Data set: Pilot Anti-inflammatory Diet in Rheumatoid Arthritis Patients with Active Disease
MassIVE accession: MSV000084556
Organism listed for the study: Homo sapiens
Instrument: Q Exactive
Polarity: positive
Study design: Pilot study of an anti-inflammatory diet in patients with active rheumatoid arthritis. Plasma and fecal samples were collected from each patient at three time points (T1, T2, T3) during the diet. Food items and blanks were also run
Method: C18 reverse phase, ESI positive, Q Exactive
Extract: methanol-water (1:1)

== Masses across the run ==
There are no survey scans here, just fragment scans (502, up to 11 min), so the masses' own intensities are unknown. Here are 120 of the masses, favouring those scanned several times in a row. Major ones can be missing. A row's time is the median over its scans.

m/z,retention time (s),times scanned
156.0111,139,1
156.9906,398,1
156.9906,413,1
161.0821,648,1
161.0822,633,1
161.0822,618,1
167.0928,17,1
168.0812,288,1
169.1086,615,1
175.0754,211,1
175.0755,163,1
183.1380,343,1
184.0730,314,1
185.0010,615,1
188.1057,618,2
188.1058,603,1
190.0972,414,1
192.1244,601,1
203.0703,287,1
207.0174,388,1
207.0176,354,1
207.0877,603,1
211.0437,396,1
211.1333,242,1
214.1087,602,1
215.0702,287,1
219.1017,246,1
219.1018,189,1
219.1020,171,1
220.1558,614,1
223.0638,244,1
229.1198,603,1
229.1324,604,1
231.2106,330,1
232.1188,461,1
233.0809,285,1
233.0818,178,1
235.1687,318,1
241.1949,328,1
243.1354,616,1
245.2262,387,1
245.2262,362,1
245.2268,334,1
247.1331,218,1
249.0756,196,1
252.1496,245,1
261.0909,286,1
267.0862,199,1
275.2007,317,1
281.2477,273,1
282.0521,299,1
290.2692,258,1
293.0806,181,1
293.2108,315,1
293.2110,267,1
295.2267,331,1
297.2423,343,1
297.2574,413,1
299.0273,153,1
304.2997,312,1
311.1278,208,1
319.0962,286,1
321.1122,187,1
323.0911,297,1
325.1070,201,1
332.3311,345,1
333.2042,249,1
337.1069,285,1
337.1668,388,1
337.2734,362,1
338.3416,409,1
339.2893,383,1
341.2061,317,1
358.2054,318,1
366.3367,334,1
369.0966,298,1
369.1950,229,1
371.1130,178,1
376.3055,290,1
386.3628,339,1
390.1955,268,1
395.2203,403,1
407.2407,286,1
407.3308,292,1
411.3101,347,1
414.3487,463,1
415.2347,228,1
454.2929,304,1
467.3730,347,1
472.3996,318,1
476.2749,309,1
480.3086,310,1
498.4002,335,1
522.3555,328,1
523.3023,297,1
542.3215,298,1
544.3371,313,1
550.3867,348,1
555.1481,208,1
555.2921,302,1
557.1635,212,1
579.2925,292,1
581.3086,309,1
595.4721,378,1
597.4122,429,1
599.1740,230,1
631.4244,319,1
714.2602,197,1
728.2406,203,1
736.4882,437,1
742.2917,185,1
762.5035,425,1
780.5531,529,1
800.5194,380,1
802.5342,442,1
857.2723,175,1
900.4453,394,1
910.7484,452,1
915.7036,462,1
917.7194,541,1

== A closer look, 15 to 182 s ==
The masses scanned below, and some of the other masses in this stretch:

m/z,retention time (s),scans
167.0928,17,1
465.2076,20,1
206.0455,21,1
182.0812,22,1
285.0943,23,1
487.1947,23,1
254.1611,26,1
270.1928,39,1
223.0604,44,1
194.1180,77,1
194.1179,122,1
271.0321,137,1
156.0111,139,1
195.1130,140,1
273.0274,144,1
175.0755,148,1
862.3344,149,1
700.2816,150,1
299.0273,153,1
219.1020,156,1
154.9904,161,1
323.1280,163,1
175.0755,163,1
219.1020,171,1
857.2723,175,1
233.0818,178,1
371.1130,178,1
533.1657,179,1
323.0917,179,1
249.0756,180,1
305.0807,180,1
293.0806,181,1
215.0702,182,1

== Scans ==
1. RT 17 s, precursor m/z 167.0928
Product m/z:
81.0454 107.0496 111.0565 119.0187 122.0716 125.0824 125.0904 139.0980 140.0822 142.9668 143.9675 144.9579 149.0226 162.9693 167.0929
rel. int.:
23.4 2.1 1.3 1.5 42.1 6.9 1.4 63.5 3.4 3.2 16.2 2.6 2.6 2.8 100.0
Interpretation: Tentatively 4-amino-5-formamidomethyl-2-methylpyrimidine, Cc1ncc(CNC=O)c(N)n1 (C7H10N4O, [M+H]+). Estimated probability 0.61. Class: Diazines.
Peak assignments:
- m/z 81.0454 C4H5N2+
- m/z 122.0716 C6H8N3+
- m/z 125.0824 C5H9N4+
- m/z 139.0980 C6H11N4+
- m/z 140.0822 C6H10N3O+
- m/z 167.0929 C7H11N4O+ precursor
Possible structures for C7H10N4O [M+H]+ (probability):
- 4-amino-5-formamidomethyl-2-methylpyrimidine, Cc1ncc(CNC=O)c(N)n1: 0.61
- something else: 0.39

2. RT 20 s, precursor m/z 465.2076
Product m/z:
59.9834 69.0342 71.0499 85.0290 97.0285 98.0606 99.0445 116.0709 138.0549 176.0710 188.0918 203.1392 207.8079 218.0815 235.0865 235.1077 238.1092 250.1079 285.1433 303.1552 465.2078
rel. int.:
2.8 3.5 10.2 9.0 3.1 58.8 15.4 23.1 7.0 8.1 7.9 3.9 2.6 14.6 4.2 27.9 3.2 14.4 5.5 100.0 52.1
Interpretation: Tentatively COC1=C(NC(CCC(N)=O)COC2OC(CO)C(O)C(O)C2O)CC(O)(CO)CC1=O or a related isomer (C19H32N2O11, [M+H]+). Estimated probability 0.52.
Peak assignments:
- m/z 71.0499 C4H7O+
- m/z 85.0290 C4H5O2+
- m/z 98.0606 C5H8NO+
- m/z 99.0445 C5H7O2+
- m/z 116.0709 C5H10NO2+
- m/z 138.0549 C7H8NO2+
- m/z 176.0710 C10H10NO2+
- m/z 188.0918 C8H14NO4+
- m/z 218.0815 C12H12NO3+
- m/z 235.0865 C15H11N2O+
- m/z 235.1077 C12H15N2O3+
- m/z 250.1079 C13H16NO4+
- m/z 303.1552 C13H23N2O6+
- m/z 465.2078 C19H33N2O11+ precursor
Possible structures for C19H32N2O11 [M+H]+ (probability):
- COC1=C(NC(CCC(N)=O)COC2OC(CO)C(O)C(O)C2O)CC(O)(CO)CC1=O: 0.26
- COC1=C(NC(CCC(N)=O)COC2C(CO)OC(O)C(O)C2O)CC(O)(CO)CC1=O: 0.13
- something else: 0.61

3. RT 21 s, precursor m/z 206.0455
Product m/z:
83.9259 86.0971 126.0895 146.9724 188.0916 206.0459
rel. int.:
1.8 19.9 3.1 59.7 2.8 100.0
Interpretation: [M+Na]+ of C5H13NO4S, probably choline sulfate, C[N+](C)(C)CCOS(=O)(=O)[O-]. Estimated probability 0.80. Class: Organic sulfuric acids and derivatives.
Peak assignments:
- m/z 86.0971 C5H12N+
- m/z 126.0895 C5H13NNaO+
- m/z 146.9724 C2H4NaO4S+
- m/z 206.0459 C5H13NNaO4S+ precursor
Possible structures for C5H13NO4S [M+Na]+ (probability):
- choline sulfate, C[N+](C)(C)CCOS(=O)(=O)[O-]: 0.80
- something else: 0.20

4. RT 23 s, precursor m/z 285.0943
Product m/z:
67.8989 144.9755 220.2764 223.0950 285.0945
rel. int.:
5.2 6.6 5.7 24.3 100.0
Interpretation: Best ion formula, uncertain: C11H18NaO7+. Estimated probability 0.80.
Peak assignments:
- m/z 223.0950 C10H16NaO4+
- m/z 285.0945 C11H18NaO7+ precursor

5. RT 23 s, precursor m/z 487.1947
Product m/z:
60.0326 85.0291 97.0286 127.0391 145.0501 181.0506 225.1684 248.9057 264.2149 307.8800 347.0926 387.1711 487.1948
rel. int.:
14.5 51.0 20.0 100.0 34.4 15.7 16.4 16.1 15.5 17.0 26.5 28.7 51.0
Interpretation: Small ions: 145.0501 C6H9O4+, 127.0391 C6H7O3+, 97.0286 C5H5O2+, 85.0291 C4H5O2+. No formula scored well. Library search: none.

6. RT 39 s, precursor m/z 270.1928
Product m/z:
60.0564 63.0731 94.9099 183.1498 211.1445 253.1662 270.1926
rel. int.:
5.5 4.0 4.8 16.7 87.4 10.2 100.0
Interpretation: Tentatively cyclo(L-Leu-Arg), CC(C)CC1NC(=O)C(CCCNC(=N)N)NC1=O or a related isomer (C12H23N5O2, [M+H]+). Estimated probability 0.50. Class: Carboxylic acids and derivatives.
Peak assignments:
- m/z 183.1498 C10H19N2O+
- m/z 211.1445 C11H19N2O2+
- m/z 253.1662 C12H21N4O2+
- m/z 270.1926 C12H24N5O2+ precursor
Possible structures for C12H23N5O2 [M+H]+ (probability):
- cyclo(L-Leu-Arg), CC(C)CC1NC(=O)C(CCCNC(=N)N)NC1=O: 0.36
- CCC(C)C1NC(=O)C(CCCNC(=N)N)NC1=O (in silico): 0.08
- something else: 0.56

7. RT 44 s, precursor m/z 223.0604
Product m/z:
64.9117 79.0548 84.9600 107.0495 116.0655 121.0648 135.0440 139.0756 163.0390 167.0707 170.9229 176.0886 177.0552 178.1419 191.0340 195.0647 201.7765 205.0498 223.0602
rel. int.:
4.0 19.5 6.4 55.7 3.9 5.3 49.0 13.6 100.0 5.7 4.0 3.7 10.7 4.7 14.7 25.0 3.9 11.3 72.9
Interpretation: Ion formula C11H11O5+; adduct and structure open. Estimated probability 1.00.
Peak assignments:
- m/z 79.0548 C6H7+
- m/z 107.0495 C7H7O+
- m/z 121.0648 C8H9O+
- m/z 135.0440 C8H7O2+
- m/z 139.0756 C8H11O2+
- m/z 163.0390 C9H7O3+
- m/z 167.0707 C9H11O3+
- m/z 177.0552 C10H9O3+
- m/z 191.0340 C10H7O4+
- m/z 195.0647 C10H11O4+
- m/z 205.0498 C11H9O4+
- m/z 223.0602 C11H11O5+ precursor

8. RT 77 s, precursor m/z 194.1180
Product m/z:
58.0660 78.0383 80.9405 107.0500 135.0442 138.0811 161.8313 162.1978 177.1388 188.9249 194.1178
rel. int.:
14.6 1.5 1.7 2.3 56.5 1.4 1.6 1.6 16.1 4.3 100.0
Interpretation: Tentatively (4-carboxyphenyl)methyl-trimethylazanium, C[N+](C)(C)Cc1ccc(C(=O)O)cc1 (C11H16NO2, [M]+). Estimated probability 0.55.
Peak assignments:
- m/z 58.0660 C3H8N+
- m/z 107.0500 C7H7O+
- m/z 135.0442 C8H7O2+
- m/z 194.1178 C11H16NO2+ precursor
Possible structures for C11H16NO2 [M]+ (probability):
- (4-carboxyphenyl)methyl-trimethylazanium, C[N+](C)(C)Cc1ccc(C(=O)O)cc1: 0.55
- (3-carboxyphenyl)methyl-trimethylazanium, C[N+](C)(C)Cc1cccc(C(=O)O)c1: 0.06
- something else: 0.39

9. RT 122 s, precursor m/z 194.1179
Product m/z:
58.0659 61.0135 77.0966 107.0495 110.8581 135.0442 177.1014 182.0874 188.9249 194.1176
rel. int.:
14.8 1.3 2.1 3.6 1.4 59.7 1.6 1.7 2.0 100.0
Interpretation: Tentatively (4-carboxyphenyl)methyl-trimethylazanium, C[N+](C)(C)Cc1ccc(C(=O)O)cc1 (C11H16NO2, [M]+). Estimated probability 0.57.
Peak assignments:
- m/z 58.0659 C3H8N+
- m/z 107.0495 C7H7O+
- m/z 135.0442 C8H7O2+
- m/z 194.1176 C11H16NO2+ precursor
Possible structures for C11H16NO2 [M]+ (probability):
- (4-carboxyphenyl)methyl-trimethylazanium, C[N+](C)(C)Cc1ccc(C(=O)O)cc1: 0.57
- (3-carboxyphenyl)methyl-trimethylazanium, C[N+](C)(C)Cc1cccc(C(=O)O)c1: 0.06
- something else: 0.37

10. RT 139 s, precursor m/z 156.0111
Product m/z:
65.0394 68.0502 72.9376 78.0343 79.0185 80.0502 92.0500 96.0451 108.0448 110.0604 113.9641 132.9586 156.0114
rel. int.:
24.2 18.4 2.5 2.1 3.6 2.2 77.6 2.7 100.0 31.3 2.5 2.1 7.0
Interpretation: [M+H-H2O]+ of C6H7NO3S, probably Sulfanilic acid, Nc1ccc(S(=O)(=O)O)cc1. Estimated probability 0.86. Class: Benzene and substituted derivatives.
Peak assignments:
- m/z 65.0394 C5H5+
- m/z 68.0502 C4H6N+
- m/z 92.0500 C6H6N+
- m/z 108.0448 C6H6NO+
- m/z 156.0114 C6H6NO2S+ precursor
Possible structures for C6H7NO3S [M+H-H2O]+ (probability):
- Sulfanilic acid, Nc1ccc(S(=O)(=O)O)cc1: 0.86
- something else: 0.14

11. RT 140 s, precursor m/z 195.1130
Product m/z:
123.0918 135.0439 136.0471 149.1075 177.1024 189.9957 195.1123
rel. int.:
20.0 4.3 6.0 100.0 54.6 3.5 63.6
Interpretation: Ion formula C10H15N2O2+; adduct and structure open. Estimated probability 0.99.
Peak assignments:
- m/z 123.0918 C7H11N2+
- m/z 135.0439 C8H7O2+
- m/z 149.1075 C9H13N2+
- m/z 177.1024 C10H13N2O+
- m/z 195.1123 C10H15N2O2+ precursor
Possible structures for C10H14N2O2 [M+H]+ (probability):
- 3-ethyl-4-(1H-imidazol-5-ylmethyl)oxolan-2-one, CCC1C(=O)OCC1Cc1cnc[nH]1: 0.11
- Laccarin, CC(O)=C1C(O)=NC2C1=NCCC2C: 0.07
- 3-(4,5,6,7-tetrahydro-1H-benzimidazol-2-yl)propanoic acid, O=C(O)CCc1nc2c([nH]1)CCCC2: 0.04
- something else: 0.78

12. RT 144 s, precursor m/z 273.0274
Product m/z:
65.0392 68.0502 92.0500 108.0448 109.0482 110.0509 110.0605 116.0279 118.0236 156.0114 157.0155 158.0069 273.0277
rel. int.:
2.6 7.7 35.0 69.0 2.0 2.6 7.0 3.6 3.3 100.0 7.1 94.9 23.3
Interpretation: Small ions: 110.0605 C6H8NO+, 108.0448 C6H6NO+, 92.0500 C6H6N+, 68.0502 C4H6N+. No formula scored well. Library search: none.

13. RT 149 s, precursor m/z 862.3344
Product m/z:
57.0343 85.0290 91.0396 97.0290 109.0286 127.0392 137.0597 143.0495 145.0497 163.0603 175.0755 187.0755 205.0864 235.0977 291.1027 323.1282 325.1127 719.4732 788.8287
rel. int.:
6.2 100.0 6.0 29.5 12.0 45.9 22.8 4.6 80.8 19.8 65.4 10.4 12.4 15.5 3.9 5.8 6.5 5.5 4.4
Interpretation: Tentatively COc1cc(C2OCC3C(c4ccc(OC5OC(COC6OC(CO)C(O)C(O)C6O)C(O)C(O)C5OC5OC(CO)C(O)C(O)C5O)c(OC)c4)OCC23)ccc1O or a related isomer (C38H52O21, [M+NH4]+). Estimated probability 0.53. Class: Lignan glycosides.
Peak assignments:
- m/z 57.0343 C3H5O+
- m/z 85.0290 C4H5O2+
- m/z 91.0396 C3H7O3+
- m/z 97.0290 C5H5O2+
- m/z 109.0286 C6H5O2+
- m/z 127.0392 C6H7O3+
- m/z 137.0597 C8H9O2+
- m/z 143.0495 C10H7O+
- m/z 145.0497 C6H9O4+
- m/z 163.0603 C6H11O5+
- m/z 175.0755 C11H11O2+
- m/z 187.0755 C12H11O2+
- m/z 205.0864 C12H13O3+
- m/z 235.0977 C13H15O4+
- m/z 323.1282 C20H19O4+
- m/z 325.1127 C12H21O10+
Possible structures for C38H52O21 [M+NH4]+ (probability):
- COc1cc(C2OCC3C(c4ccc(OC5OC(COC6OC(CO)C(O)C(O)C6O)C(O)C(O)C5OC5OC(CO)C(O)C(O)C5O)c(OC)c4)OCC23)ccc1O: 0.24
- COc1cc(C2OCC3C(c4ccc(OC5OC(COC6OC(COC7OC(CO)C(O)C(O)C7O)C(O)C(O)C6O)C(O)C(O)C5O)c(OC)c4)OCC23)ccc1O (in silico): 0.03
- something else: 0.73

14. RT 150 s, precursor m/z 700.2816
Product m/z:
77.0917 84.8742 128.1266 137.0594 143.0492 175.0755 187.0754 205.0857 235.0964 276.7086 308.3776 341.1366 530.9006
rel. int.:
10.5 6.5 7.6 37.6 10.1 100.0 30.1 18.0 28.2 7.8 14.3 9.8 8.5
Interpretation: Tentatively Pinoresinol diglucoside, COc1cc(C2OCC3C(c4ccc(OC5OC(CO)C(O)C(O)C5O)c(OC)c4)OCC23)ccc1OC1OC(CO)C(O)C(O)C1O or a related isomer (C32H42O16, [M+NH4]+). Estimated probability 0.61. Class: Lignan glycosides.
Peak assignments:
- m/z 137.0594 C8H9O2+
- m/z 143.0492 C10H7O+
- m/z 175.0755 C11H11O2+
- m/z 187.0754 C12H11O2+
- m/z 205.0857 C12H13O3+
- m/z 235.0964 C13H15O4+

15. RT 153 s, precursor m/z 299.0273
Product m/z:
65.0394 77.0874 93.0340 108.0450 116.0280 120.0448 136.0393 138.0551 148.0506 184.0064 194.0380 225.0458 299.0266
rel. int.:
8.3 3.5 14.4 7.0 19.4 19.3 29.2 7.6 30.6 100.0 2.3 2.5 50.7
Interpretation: C10H11N4O3S2+; most likely C10H10N4O3S2 as [M+H]+. No structure assigned. Estimated probability 1.00. Class: Benzene and substituted derivatives.
Peak assignments:
- m/z 65.0394 C5H5+
- m/z 93.0340 C6H5O+
- m/z 108.0450 C6H6NO+
- m/z 116.0280 C3H6N3S+
- m/z 120.0448 C7H6NO+
- m/z 136.0393 C7H6NO2+
- m/z 138.0551 C7H8NO2+
- m/z 148.0506 C7H6N3O+
- m/z 184.0064 C7H6NO3S+
- m/z 299.0266 C10H11N4O3S2+ precursor
Possible structures for C10H10N4O3S2 [M+H]+ (probability):
- Cc1nnc(NS(=O)(=O)c2ccc(NC=O)cc2)s1 (in silico): 0.22
- something else: 0.78

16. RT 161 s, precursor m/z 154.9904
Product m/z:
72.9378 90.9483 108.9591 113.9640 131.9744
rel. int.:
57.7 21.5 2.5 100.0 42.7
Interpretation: Likely inorganic or metal-containing ion. Estimated probability 0.80.

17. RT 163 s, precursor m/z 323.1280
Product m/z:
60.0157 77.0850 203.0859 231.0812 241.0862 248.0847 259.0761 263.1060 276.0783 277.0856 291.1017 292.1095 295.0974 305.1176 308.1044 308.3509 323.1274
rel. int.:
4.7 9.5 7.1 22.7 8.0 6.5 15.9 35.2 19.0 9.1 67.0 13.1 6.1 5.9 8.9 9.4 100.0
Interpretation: Ion formula C20H19O4+; adduct and structure open. Estimated probability 1.00.
Peak assignments:
- m/z 203.0859 C16H11+
- m/z 231.0812 C17H11O+
- m/z 241.0862 C15H13O3+
- m/z 259.0761 C18H11O2+
- m/z 276.0783 C18H12O3+•
- m/z 277.0856 C18H13O3+
- m/z 291.1017 C19H15O3+
- m/z 292.1095 C19H16O3+•
- m/z 295.0974 C18H15O4+
- m/z 305.1176 C20H17O3+
- m/z 308.1044 C19H16O4+•
- m/z 323.1274 C20H19O4+ precursor

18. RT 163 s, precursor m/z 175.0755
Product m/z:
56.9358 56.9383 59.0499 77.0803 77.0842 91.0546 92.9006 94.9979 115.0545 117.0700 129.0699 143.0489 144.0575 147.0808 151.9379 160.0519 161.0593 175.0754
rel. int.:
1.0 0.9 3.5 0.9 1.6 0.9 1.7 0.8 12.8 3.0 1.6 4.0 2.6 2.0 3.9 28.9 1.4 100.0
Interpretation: Ion formula C11H11O2+; adduct and structure open. Estimated probability 1.00.
Peak assignments:
- m/z 59.0499 C3H7O+
- m/z 115.0545 C9H7+
- m/z 117.0700 C9H9+
- m/z 129.0699 C10H9+
- m/z 143.0489 C10H7O+
- m/z 147.0808 C10H11O+
- m/z 160.0519 C10H8O2+•
- m/z 161.0593 C10H9O2+
- m/z 175.0754 C11H11O2+ precursor

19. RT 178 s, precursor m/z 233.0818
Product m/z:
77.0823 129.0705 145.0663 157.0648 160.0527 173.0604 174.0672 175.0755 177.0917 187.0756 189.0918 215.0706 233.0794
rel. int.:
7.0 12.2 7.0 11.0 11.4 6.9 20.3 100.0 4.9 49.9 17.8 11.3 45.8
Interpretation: C13H13O4+; most likely C13H12O4 as [M+H]+. No structure assigned. Estimated probability 0.94.
Peak assignments:
- m/z 129.0705 C10H9+
- m/z 157.0648 C11H9O+
- m/z 160.0527 C10H8O2+•
- m/z 173.0604 C11H9O2+
- m/z 174.0672 C11H10O2+•
- m/z 175.0755 C11H11O2+
- m/z 177.0917 C11H13O2+
- m/z 187.0756 C12H11O2+
- m/z 189.0918 C12H13O2+
- m/z 215.0706 C13H11O3+
- m/z 233.0794 C13H13O4+ precursor

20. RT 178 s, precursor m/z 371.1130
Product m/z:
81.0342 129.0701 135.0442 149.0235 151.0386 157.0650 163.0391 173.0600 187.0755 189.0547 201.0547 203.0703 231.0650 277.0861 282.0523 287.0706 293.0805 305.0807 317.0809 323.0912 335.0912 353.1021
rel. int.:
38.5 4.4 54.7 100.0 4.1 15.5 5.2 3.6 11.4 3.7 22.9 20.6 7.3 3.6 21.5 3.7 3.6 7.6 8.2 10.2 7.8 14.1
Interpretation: Ion formula C20H19O7+; adduct and structure open. Estimated probability 1.00. Class: Furanoid lignans.
Peak assignments:
- m/z 81.0342 C5H5O+
- m/z 129.0701 C10H9+
- m/z 135.0442 C8H7O2+
- m/z 149.0235 C8H5O3+
- m/z 151.0386 C8H7O3+
- m/z 157.0650 C11H9O+
- m/z 163.0391 C9H7O3+
- m/z 187.0755 C12H11O2+
- m/z 201.0547 C12H9O3+
- m/z 203.0703 C12H11O3+
- m/z 231.0650 C13H11O4+
- m/z 282.0523 C16H10O5+•
- m/z 305.0807 C19H13O4+
- m/z 317.0809 C20H13O4+
- m/z 323.0912 C19H15O5+
- m/z 335.0912 C20H15O5+
- m/z 353.1021 C20H17O6+

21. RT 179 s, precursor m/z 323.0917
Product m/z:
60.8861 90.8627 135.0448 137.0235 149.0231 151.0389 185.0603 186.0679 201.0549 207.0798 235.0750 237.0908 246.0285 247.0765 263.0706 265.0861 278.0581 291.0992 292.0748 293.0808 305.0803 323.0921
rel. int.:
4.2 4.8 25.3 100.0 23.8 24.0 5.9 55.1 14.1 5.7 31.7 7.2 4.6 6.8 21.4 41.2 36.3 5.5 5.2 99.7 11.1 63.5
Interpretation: Ion formula C19H15O5+; adduct and structure open. Estimated probability 0.99.
Peak assignments:
- m/z 135.0448 C8H7O2+
- m/z 137.0235 C7H5O3+
- m/z 149.0231 C8H5O3+
- m/z 151.0389 C8H7O3+
- m/z 185.0603 C12H9O2+
- m/z 186.0679 C12H10O2+•
- m/z 201.0549 C12H9O3+
- m/z 235.0750 C16H11O2+
- m/z 237.0908 C16H13O2+
- m/z 247.0765 C17H11O2+
- m/z 263.0706 C17H11O3+
- m/z 265.0861 C17H13O3+
- m/z 278.0581 C17H10O4+•
- m/z 293.0808 C18H13O4+
- m/z 323.0921 C19H15O5+ precursor

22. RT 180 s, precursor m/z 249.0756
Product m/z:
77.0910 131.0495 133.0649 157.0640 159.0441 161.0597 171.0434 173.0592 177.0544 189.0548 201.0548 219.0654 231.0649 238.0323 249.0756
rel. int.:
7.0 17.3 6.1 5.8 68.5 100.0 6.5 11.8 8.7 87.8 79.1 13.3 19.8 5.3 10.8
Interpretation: Ion formula C13H13O5+; adduct and structure open. Estimated probability 0.98.
Peak assignments:
- m/z 131.0495 C9H7O+
- m/z 133.0649 C9H9O+
- m/z 159.0441 C10H7O2+
- m/z 161.0597 C10H9O2+
- m/z 173.0592 C11H9O2+
- m/z 177.0544 C10H9O3+
- m/z 189.0548 C11H9O3+
- m/z 201.0548 C12H9O3+
- m/z 219.0654 C12H11O4+
- m/z 231.0649 C13H11O4+
- m/z 249.0756 C13H13O5+ precursor

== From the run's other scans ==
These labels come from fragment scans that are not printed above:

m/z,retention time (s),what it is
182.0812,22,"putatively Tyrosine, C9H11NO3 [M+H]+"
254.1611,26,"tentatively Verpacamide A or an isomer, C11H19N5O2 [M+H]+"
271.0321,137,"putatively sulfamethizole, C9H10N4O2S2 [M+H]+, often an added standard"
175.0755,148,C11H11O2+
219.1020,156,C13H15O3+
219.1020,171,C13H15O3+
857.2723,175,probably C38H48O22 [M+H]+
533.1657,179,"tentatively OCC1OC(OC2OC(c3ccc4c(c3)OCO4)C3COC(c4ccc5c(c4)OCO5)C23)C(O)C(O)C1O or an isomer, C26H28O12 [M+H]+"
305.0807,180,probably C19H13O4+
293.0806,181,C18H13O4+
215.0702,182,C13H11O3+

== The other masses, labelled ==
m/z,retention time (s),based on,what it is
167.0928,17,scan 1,"tentatively 4-amino-5-formamidomethyl-2-methylpyrimidine, C7H10N4O [M+H]+"
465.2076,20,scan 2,"tentatively COC1=C(NC(CCC(N)=O)COC2OC(CO)C(O)C(O)C2O)CC(O)(CO)CC1=O or an isomer, C19H32N2O11 [M+H]+"
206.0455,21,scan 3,"likely choline sulfate, C5H13NO4S [M+Na]+"
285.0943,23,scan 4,tentatively C11H18NaO7+
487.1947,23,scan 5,no label
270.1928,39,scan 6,"tentatively cyclo(L-Leu-Arg) or an isomer, C12H23N5O2 [M+H]+"
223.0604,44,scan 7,C11H11O5+
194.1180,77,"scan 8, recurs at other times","tentatively (4-carboxyphenyl)methyl-trimethylazanium, C11H16NO2 [M]+, usually a lab contaminant (perhaps background, or a peak's tail)"
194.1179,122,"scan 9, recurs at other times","tentatively (4-carboxyphenyl)methyl-trimethylazanium, C11H16NO2 [M]+, usually a lab contaminant (perhaps background, or a peak's tail)"
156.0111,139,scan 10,"likely Sulfanilic acid, C6H7NO3S [M+H-H2O]+, usually a lab contaminant"
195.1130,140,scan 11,C10H15N2O2+
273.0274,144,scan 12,no label
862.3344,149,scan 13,"tentatively COc1cc(C2OCC3C(c4ccc(OC5OC(COC6OC(CO)C(O)C(O)C6O)C(O)C(O)C5OC5OC(CO)C(O)C(O)C5O)c(OC)c4)OCC23)ccc1O or an isomer, C38H52O21 [M+NH4]+"
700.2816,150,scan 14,"tentatively Pinoresinol diglucoside or an isomer, C32H42O16 [M+NH4]+"
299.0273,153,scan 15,probably C10H10N4O3S2 [M+H]+
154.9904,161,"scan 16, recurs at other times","probably an inorganic or metal-containing ion (perhaps background, or a peak's tail)"
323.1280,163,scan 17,C20H19O4+
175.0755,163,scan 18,C11H11O2+
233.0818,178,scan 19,probably C13H12O4 [M+H]+
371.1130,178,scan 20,C20H19O7+
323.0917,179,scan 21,C19H15O5+
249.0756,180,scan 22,C13H13O5+